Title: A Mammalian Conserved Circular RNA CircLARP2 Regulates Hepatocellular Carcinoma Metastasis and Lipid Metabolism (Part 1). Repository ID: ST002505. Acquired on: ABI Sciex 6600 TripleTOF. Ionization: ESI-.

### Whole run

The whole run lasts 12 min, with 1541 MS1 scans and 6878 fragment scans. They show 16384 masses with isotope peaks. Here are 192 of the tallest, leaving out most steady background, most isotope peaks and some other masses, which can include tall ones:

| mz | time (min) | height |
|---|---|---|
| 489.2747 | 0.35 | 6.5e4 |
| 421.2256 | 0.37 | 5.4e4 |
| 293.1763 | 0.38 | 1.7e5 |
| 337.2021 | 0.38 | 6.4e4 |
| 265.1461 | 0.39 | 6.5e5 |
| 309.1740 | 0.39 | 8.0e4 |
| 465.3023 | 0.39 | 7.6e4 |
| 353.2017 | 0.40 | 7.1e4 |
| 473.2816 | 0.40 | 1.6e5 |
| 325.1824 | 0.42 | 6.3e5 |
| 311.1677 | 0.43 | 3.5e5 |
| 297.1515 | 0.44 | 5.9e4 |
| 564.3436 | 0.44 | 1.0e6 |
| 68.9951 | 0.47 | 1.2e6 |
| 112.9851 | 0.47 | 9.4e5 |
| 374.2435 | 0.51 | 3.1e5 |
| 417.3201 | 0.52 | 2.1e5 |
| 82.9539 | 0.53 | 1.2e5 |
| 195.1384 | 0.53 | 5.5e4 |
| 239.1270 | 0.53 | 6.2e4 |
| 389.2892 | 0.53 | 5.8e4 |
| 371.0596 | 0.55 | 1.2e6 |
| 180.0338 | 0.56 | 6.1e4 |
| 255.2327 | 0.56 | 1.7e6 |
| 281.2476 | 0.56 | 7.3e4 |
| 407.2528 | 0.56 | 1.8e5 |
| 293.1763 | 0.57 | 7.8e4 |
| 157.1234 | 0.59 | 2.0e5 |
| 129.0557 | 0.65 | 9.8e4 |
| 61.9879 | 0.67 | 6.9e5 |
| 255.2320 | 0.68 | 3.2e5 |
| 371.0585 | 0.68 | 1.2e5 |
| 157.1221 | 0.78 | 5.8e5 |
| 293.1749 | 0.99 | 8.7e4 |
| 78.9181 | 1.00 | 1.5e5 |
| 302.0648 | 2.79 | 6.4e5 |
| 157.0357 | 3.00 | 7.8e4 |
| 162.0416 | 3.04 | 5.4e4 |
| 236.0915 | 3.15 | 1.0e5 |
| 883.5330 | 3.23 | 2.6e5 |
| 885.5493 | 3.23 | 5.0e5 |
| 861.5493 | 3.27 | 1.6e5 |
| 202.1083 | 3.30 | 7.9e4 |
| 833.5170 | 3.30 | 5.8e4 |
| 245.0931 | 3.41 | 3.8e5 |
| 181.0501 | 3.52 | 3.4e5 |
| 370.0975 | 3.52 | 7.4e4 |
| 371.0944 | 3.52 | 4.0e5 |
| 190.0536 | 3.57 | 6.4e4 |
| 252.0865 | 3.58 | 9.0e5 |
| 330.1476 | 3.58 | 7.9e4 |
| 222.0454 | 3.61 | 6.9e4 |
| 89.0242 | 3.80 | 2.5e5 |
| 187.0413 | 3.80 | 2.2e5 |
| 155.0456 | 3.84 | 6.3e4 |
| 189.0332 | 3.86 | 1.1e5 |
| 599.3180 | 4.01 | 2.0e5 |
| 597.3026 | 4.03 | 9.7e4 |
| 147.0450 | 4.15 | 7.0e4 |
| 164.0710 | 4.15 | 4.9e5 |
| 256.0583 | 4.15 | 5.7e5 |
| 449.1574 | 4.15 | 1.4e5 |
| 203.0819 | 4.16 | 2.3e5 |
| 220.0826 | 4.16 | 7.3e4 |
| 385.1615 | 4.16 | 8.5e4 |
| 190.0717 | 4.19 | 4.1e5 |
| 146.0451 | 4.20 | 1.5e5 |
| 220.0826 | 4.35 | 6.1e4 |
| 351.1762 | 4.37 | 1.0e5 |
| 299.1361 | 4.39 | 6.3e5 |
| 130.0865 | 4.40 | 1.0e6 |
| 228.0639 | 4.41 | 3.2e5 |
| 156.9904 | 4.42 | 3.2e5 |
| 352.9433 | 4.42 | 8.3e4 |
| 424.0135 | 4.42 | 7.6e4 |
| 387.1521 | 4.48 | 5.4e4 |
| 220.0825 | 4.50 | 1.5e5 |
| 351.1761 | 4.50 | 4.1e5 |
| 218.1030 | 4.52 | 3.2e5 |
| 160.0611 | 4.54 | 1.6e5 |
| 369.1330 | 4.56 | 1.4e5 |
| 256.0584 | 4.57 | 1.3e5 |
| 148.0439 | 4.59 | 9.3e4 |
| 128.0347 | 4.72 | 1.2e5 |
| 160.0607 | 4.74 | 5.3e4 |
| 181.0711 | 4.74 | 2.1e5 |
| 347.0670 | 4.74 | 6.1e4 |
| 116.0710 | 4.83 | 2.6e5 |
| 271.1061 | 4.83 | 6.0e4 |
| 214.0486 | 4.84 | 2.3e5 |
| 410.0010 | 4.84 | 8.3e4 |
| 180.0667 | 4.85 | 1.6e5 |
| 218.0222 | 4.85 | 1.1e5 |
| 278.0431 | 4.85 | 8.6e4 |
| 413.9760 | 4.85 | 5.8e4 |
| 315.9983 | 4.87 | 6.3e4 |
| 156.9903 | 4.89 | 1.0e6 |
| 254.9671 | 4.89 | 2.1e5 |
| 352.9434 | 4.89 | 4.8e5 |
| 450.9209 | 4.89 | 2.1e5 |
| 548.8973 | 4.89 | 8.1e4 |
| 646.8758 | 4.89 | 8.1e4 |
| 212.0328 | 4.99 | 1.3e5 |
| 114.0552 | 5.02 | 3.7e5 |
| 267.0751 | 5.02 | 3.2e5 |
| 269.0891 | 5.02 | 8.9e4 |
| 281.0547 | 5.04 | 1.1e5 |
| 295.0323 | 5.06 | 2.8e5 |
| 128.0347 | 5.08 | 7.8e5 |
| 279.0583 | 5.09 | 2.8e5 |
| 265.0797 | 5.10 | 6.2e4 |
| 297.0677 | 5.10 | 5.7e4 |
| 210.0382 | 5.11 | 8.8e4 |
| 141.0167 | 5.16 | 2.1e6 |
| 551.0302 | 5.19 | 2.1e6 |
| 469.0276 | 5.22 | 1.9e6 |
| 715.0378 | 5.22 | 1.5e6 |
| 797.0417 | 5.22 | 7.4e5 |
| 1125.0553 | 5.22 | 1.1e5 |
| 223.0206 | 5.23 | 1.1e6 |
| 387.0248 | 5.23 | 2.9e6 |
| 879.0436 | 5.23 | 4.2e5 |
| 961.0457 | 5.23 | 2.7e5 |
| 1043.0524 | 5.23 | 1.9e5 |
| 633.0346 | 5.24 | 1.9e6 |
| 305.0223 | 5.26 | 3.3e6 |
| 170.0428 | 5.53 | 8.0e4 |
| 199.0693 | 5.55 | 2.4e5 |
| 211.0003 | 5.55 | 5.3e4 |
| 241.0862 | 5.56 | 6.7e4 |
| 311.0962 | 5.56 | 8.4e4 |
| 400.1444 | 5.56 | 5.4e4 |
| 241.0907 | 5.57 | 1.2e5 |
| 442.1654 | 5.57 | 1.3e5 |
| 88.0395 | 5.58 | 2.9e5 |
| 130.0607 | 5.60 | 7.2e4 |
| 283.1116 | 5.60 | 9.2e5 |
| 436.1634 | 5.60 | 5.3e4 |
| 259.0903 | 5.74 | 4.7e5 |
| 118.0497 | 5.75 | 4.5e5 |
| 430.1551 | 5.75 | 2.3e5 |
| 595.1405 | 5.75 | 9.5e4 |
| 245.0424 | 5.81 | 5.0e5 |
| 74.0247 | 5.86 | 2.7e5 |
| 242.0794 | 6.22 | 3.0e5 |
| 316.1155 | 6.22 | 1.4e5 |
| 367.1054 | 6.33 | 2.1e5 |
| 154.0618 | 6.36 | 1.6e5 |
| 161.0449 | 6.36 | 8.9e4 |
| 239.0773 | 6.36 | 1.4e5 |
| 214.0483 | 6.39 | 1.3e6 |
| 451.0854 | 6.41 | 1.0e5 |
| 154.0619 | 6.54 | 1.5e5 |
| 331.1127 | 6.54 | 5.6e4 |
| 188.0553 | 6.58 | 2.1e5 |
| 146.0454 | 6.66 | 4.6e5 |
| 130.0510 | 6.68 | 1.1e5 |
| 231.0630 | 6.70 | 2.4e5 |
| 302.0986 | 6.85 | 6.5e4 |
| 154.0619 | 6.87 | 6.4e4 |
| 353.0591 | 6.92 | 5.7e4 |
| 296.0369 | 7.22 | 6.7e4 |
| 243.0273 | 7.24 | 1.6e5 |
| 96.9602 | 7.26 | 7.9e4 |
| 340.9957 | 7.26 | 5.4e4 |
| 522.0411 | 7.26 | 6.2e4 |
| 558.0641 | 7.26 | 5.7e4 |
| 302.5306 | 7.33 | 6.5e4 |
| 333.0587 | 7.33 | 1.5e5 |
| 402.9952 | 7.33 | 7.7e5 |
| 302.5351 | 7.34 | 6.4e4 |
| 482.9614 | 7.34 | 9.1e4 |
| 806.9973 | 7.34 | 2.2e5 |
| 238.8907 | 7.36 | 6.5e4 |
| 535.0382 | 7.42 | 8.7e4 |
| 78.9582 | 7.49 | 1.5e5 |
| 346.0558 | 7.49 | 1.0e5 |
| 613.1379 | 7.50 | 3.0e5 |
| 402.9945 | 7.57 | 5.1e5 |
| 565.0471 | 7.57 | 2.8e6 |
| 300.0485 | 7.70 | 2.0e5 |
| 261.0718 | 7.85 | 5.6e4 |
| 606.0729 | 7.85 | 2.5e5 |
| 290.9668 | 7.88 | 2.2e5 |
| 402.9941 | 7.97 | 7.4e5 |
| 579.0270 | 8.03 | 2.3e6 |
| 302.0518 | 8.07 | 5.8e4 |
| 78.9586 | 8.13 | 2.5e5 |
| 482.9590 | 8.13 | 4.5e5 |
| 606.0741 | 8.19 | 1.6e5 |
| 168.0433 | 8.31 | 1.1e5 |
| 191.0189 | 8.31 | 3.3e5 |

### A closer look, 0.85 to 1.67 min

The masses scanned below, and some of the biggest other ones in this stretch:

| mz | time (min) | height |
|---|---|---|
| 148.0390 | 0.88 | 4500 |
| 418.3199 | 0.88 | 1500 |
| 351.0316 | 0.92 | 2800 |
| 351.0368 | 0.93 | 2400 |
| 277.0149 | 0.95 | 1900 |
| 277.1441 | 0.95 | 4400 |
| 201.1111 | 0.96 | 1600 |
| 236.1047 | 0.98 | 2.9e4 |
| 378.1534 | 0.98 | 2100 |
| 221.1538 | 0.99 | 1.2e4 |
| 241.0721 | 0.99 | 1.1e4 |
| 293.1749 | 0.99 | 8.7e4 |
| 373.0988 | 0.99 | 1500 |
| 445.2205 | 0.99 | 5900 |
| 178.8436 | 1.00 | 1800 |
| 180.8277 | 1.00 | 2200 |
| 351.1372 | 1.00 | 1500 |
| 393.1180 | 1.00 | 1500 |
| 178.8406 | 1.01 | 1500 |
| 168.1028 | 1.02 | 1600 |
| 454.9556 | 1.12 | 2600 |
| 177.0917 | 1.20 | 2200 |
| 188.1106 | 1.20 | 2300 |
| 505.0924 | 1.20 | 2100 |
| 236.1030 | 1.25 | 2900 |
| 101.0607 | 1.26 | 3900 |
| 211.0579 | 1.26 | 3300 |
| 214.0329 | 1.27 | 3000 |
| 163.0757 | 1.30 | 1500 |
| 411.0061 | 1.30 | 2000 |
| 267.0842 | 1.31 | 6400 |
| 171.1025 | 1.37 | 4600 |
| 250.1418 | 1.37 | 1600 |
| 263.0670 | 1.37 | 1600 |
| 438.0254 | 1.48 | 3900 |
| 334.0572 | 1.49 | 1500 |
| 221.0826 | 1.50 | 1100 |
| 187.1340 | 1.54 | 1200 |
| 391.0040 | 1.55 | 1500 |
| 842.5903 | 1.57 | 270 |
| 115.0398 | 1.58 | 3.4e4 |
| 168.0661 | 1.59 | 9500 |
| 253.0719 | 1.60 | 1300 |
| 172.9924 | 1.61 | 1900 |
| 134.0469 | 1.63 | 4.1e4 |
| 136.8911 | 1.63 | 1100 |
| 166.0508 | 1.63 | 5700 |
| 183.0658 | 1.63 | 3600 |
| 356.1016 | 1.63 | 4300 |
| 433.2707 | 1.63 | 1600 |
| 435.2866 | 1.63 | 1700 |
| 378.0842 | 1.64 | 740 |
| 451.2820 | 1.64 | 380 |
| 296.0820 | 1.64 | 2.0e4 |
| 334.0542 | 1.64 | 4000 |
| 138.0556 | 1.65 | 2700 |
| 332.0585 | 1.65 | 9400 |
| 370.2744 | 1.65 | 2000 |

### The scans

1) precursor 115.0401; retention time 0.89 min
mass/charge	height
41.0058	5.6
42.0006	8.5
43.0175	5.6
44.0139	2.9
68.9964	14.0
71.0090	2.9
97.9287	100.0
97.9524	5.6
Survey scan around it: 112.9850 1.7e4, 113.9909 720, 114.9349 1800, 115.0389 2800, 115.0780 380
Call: Likely formula C5H8O3 ([M-H]-, ion C5H7O3-). Some main peaks are unassigned, so the spectrum may be mixed.

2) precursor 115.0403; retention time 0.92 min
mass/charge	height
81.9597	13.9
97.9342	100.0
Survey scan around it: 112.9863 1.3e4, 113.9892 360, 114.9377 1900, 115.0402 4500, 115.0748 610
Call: Ion formula probably C5H7O3-. This scan alone may not settle the call. Some main peaks are unassigned, so the spectrum may be mixed.

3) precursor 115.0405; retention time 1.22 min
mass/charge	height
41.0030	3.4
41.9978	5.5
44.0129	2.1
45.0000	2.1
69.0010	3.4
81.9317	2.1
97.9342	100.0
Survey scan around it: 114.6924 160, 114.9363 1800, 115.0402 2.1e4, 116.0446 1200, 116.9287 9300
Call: Likely formula C5H8O3 ([M-H]-, ion C5H7O3-). Some main peaks are unassigned, so the spectrum may be mixed.

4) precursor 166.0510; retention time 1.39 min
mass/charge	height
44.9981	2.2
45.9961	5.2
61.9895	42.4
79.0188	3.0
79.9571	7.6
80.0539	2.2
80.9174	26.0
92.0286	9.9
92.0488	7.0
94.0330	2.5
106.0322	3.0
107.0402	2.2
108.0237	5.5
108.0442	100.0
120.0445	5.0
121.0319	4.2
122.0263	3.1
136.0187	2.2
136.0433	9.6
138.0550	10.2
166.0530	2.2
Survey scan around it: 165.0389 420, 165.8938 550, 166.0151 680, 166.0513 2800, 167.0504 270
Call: Ion formula C8H8NO3-; adduct and structure open. This scan alone may not settle the call. Confidence 0.93.
Annotated peaks: 108.0442 = C6H6NO- (C2H2O2 lost); 120.0445 = C7H6NO- (CH2O2 lost); 138.0550 = C7H8NO2- (CO lost)

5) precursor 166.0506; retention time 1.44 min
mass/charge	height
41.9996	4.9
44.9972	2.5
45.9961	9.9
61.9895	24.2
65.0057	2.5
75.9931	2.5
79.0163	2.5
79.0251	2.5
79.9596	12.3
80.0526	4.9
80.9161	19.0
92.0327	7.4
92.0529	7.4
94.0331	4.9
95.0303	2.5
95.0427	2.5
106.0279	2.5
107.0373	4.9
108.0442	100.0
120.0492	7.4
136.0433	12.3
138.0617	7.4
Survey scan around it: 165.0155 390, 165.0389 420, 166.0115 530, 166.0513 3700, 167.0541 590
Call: Ion formula C8H8NO3-; adduct and structure open. This scan alone may not settle the call. Confidence 0.93.
Annotated peaks: 41.9996 = CNO-; 108.0442 = C6H6NO- (C2H2O2 lost)

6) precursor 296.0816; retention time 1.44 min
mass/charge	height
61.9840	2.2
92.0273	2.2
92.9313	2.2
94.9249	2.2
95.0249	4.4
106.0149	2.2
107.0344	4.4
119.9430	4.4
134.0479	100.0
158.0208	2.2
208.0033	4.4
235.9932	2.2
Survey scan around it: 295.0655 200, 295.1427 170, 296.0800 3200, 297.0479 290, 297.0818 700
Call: [M-H]- of C11H15N5O3S; best candidate, uncertain: 5'-methylthioadenosine, CSCC1OC(n2cnc3c(N)ncnc32)C(O)C1O. Confidence 0.51.
Chance of each structure for C11H15N5O3S [M-H]-: 5'-methylthioadenosine, CSCC1OC(n2cnc3c(N)ncnc32)C(O)C1O (0.51); other (0.49)
Annotated peaks: 95.0249 = C4H3N2O-; 134.0479 = C5H4N5-

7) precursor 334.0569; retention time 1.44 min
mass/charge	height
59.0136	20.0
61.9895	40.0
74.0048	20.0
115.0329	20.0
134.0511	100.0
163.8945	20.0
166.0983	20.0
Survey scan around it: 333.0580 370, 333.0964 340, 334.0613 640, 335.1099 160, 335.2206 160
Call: By mass alone: 59.0136 C2H3O2-. Formula: undetermined. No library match.

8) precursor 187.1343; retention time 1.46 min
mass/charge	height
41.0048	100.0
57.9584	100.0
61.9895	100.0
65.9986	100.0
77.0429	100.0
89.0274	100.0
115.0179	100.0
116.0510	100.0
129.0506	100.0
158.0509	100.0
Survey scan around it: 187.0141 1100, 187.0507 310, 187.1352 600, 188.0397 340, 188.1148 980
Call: Ion formula C10H19O3-; adduct and structure open. This scan alone may not settle the call. Some main peaks are unassigned, so the spectrum may be mixed. The spectrum may be mixed.

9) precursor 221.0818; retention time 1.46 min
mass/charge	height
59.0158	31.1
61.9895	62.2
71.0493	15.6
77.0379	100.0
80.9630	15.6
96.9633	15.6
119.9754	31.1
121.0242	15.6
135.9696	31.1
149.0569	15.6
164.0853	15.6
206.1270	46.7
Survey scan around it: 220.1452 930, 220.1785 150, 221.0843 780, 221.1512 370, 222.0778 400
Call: Ion formula probably C12H13O4-. Some main peaks are unassigned, so the spectrum may be mixed.

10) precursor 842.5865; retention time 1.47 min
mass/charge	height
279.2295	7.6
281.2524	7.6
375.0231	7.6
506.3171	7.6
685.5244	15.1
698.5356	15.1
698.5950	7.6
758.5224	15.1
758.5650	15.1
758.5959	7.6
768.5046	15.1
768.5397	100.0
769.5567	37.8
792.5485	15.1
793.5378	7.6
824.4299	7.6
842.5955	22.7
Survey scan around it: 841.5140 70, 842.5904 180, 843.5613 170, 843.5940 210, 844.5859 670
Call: Formula: undetermined. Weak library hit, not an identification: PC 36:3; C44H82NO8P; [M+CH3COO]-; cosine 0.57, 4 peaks.

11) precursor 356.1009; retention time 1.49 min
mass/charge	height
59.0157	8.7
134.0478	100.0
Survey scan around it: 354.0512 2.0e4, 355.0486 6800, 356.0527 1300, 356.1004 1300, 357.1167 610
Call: Comes out with scan 6, and the two masses fit one molecule, C11H15N5O3S, as [M-H]- there and [M+CH3COO]- here. Likely 5'-methylthioadenosine, CSCC1OC(n2cnc3c(N)ncnc32)C(O)C1O (C11H15N5O3S, [M+CH3COO]-). Confidence 0.81. The spectrum may be mixed.
Chance of each structure for C11H15N5O3S [M+CH3COO]-: 5'-methylthioadenosine, CSCC1OC(n2cnc3c(N)ncnc32)C(O)C1O (0.81); other (0.19)
Annotated peaks: 134.0478 = C5H4N5- deprotonated adenine

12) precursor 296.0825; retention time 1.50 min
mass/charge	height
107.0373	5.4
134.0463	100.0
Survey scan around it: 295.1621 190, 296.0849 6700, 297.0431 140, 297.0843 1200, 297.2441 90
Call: Comes out with scan 11, and together they fit one molecule, C11H15N5O3S, as [M+CH3COO]- there and [M-H]- here. [M-H]- of C11H15N5O3S; best candidate, uncertain: 5'-methylthioadenosine, CSCC1OC(n2cnc3c(N)ncnc32)C(O)C1O. Confidence 0.52.
Chance of each structure for C11H15N5O3S [M-H]-: 5'-methylthioadenosine, CSCC1OC(n2cnc3c(N)ncnc32)C(O)C1O (0.52); other (0.48)
Annotated peaks: 134.0463 = C5H4N5-

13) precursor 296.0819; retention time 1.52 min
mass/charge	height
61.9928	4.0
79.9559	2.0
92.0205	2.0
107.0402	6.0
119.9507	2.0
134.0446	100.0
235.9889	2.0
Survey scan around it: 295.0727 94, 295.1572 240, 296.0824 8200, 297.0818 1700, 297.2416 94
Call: Elutes with scan 11, and together they fit one molecule, C11H15N5O3S, as [M+CH3COO]- there and [M-H]- here. [M-H]- of C11H15N5O3S; best candidate, uncertain: 5'-methylthioadenosine, CSCC1OC(n2cnc3c(N)ncnc32)C(O)C1O. Confidence 0.52.
Chance of each structure for C11H15N5O3S [M-H]-: 5'-methylthioadenosine, CSCC1OC(n2cnc3c(N)ncnc32)C(O)C1O (0.52); other (0.48)

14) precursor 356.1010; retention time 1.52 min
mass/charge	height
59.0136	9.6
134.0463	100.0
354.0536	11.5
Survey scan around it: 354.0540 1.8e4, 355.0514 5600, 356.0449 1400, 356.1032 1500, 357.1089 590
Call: Elutes with scan 6, and together they fit one molecule, C11H15N5O3S, as [M-H]- there and [M+CH3COO]- here. Likely 5'-methylthioadenosine, CSCC1OC(n2cnc3c(N)ncnc32)C(O)C1O (C11H15N5O3S, [M+CH3COO]-). Confidence 0.81. The spectrum may be mixed.
Chance of each structure for C11H15N5O3S [M+CH3COO]-: 5'-methylthioadenosine, CSCC1OC(n2cnc3c(N)ncnc32)C(O)C1O (0.81); other (0.19)
Annotated peaks: 59.0136 = C2H3O2-

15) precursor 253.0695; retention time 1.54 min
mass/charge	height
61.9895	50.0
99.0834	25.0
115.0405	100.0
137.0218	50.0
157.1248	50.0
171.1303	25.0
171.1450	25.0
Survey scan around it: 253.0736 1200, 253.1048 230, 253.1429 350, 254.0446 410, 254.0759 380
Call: Formula: undetermined. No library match.

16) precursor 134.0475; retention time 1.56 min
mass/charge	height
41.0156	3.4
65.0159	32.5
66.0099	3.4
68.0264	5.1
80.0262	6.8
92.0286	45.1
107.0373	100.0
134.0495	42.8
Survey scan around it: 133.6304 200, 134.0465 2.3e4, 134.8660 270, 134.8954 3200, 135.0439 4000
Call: C5H5N5, seen as [M-H]-. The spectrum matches Adenine, Nc1ncnc2[nH]cnc12 (MSI level 2). Compound class: Organoheterocyclic compounds > Imidazopyrimidines.
Annotated peaks: 65.0159 = C3HN2- (C2H3N3 lost); 80.0262 = C3H2N3- (C2H2N2 lost); 107.0373 = C4H3N4- (HCN lost)

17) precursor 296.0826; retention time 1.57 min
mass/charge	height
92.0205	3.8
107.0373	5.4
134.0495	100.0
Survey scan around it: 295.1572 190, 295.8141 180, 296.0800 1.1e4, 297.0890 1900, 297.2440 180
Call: Appears at about the same time as scan 11, and together they fit one molecule, C11H15N5O3S, as [M+CH3COO]- there and [M-H]- here. [M-H]- of C11H15N5O3S; best candidate, uncertain: 5'-methylthioadenosine, CSCC1OC(n2cnc3c(N)ncnc32)C(O)C1O. Confidence 0.52.
Chance of each structure for C11H15N5O3S [M-H]-: 5'-methylthioadenosine, CSCC1OC(n2cnc3c(N)ncnc32)C(O)C1O (0.52); other (0.48)
Annotated peaks: 107.0373 = C4H3N4-

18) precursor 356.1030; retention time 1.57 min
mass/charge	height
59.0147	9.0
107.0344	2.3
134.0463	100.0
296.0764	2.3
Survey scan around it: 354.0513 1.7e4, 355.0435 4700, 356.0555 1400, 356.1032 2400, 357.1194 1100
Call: Elutes with scan 6, and the two masses fit one molecule, C11H15N5O3S, as [M-H]- there and [M+CH3COO]- here. Likely 5'-methylthioadenosine, CSCC1OC(n2cnc3c(N)ncnc32)C(O)C1O (C11H15N5O3S, [M+CH3COO]-). Confidence 0.81.
Chance of each structure for C11H15N5O3S [M+CH3COO]-: 5'-methylthioadenosine, CSCC1OC(n2cnc3c(N)ncnc32)C(O)C1O (0.81); other (0.19)
Annotated peaks: 59.0147 = C2H3O2-

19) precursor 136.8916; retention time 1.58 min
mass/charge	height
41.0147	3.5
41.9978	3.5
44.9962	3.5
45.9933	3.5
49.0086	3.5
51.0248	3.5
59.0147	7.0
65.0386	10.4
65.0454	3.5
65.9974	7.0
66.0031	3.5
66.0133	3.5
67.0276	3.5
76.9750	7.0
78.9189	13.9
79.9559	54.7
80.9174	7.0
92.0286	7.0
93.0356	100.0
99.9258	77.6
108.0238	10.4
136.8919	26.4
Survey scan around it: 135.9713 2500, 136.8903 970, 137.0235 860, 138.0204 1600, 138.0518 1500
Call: Reads as inorganic or metal-containing ion. Confidence 0.80. The spectrum may be mixed.

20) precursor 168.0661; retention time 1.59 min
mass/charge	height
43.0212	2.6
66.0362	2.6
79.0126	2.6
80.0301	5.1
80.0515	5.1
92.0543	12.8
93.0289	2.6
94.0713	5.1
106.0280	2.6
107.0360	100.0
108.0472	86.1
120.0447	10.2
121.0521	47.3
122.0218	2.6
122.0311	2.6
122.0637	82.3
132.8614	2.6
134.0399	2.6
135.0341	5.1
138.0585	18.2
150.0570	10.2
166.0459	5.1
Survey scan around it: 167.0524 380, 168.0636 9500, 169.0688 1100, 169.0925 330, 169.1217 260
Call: Ion formula probably C8H10NO3-. Another ion of the same compound would help confirm this. Some main peaks are unassigned, so the spectrum may be mixed.

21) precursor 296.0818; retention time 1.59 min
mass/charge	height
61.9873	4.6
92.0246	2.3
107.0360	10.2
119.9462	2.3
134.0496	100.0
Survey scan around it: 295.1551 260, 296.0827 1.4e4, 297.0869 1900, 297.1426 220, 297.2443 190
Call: Elutes with scan 11, and together they fit one molecule, C11H15N5O3S, as [M+CH3COO]- there and [M-H]- here. [M-H]- of C11H15N5O3S; best candidate, uncertain: 5'-methylthioadenosine, CSCC1OC(n2cnc3c(N)ncnc32)C(O)C1O. Confidence 0.52.
Chance of each structure for C11H15N5O3S [M-H]-: 5'-methylthioadenosine, CSCC1OC(n2cnc3c(N)ncnc32)C(O)C1O (0.52); other (0.48)
Annotated peaks: 107.0360 = C4H3N4-

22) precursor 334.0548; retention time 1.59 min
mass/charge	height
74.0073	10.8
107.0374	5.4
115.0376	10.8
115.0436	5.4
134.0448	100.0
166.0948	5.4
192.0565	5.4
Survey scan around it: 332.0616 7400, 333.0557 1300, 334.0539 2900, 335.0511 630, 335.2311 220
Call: Tentative formulas, best first: C11H16N3O5S2- 0.12. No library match.

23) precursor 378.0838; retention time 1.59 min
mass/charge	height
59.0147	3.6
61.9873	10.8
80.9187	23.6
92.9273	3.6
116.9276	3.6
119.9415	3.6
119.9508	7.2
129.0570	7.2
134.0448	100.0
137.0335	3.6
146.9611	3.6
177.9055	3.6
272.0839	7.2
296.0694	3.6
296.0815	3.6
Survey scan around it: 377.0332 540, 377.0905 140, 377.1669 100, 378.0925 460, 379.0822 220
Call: Ion formula probably C13H17N5NaO5S-. Another ion of the same compound would help confirm this. Confidence 0.86.
Annotated peaks: 129.0570 = C6H9O3-

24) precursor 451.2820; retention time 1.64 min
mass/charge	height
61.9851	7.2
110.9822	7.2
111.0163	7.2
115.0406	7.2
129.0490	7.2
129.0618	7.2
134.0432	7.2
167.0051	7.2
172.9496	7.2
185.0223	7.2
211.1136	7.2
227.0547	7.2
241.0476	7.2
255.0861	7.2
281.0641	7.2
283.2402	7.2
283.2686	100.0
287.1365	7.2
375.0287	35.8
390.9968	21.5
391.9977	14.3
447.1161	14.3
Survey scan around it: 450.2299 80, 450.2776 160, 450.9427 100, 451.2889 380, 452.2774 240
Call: Ion formula C22H44O7P-; adduct and structure open.

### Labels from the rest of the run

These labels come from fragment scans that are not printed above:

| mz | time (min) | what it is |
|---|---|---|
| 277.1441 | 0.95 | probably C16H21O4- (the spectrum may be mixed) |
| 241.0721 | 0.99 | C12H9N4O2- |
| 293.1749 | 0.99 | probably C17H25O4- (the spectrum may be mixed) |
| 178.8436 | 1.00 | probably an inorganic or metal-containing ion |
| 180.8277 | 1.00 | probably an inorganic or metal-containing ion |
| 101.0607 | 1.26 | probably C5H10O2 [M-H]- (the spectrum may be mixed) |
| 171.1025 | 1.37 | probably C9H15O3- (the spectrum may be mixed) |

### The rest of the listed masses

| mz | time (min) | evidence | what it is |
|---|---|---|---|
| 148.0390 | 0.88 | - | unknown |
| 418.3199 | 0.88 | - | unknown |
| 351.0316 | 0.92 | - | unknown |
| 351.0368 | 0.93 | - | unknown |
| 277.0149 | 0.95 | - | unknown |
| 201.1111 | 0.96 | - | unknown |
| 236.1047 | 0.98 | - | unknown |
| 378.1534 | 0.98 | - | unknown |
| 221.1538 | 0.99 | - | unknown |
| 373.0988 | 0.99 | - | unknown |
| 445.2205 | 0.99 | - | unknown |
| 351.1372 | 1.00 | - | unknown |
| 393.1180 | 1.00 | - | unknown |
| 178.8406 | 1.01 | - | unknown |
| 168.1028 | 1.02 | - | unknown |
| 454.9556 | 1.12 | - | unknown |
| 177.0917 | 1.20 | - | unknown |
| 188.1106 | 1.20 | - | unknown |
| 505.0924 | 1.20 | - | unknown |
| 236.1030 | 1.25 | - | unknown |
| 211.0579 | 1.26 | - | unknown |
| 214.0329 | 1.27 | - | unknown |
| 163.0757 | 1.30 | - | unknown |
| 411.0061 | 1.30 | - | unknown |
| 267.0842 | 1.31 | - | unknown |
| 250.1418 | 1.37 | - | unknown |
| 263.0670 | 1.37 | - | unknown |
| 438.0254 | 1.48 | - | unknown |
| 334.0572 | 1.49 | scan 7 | unknown |
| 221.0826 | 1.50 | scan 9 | tentatively C12H13O4- (the spectrum may be mixed) |
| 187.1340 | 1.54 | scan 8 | probably C10H19O3- (the spectrum may be mixed) |
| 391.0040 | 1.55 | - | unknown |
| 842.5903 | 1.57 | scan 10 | unknown |
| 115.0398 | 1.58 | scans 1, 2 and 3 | probably C5H8O3 [M-H]- (the spectrum may be mixed) |
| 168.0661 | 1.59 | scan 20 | tentatively C8H10NO3- (the spectrum may be mixed) |
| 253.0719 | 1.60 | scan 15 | unknown |
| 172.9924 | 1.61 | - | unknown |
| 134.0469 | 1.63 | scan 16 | putatively Adenine, C5H5N5 [M-H]- |
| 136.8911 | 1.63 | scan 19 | probably an inorganic or metal-containing ion |
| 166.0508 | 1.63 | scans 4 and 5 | probably C8H8NO3- |
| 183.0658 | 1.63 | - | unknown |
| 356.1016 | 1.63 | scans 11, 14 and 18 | likely 5'-methylthioadenosine, C11H15N5O3S [M+CH3COO]- (the spectrum may be mixed) |
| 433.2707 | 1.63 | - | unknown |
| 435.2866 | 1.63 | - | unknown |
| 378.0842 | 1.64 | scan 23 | tentatively C13H17N5NaO5S- |
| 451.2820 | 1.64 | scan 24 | probably C22H44O7P- |
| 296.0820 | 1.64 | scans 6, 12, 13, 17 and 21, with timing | probably [M-H]- of the molecule that gives 356.1016 (likely 5'-methylthioadenosine) |
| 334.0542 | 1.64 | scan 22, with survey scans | probably an isotope peak of 332.0585 |
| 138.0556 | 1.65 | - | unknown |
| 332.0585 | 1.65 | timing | probably [M+Cl]- of the molecule that gives 356.1016 (likely 5'-methylthioadenosine) |
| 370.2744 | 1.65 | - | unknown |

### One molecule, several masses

- At 1.63 min, 3 masses probably come from one molecule, likely 5'-methylthioadenosine (C11H15N5O3S): 356.1016 [M+CH3COO]-, 296.0820 [M-H]- and 332.0585 [M+Cl]-.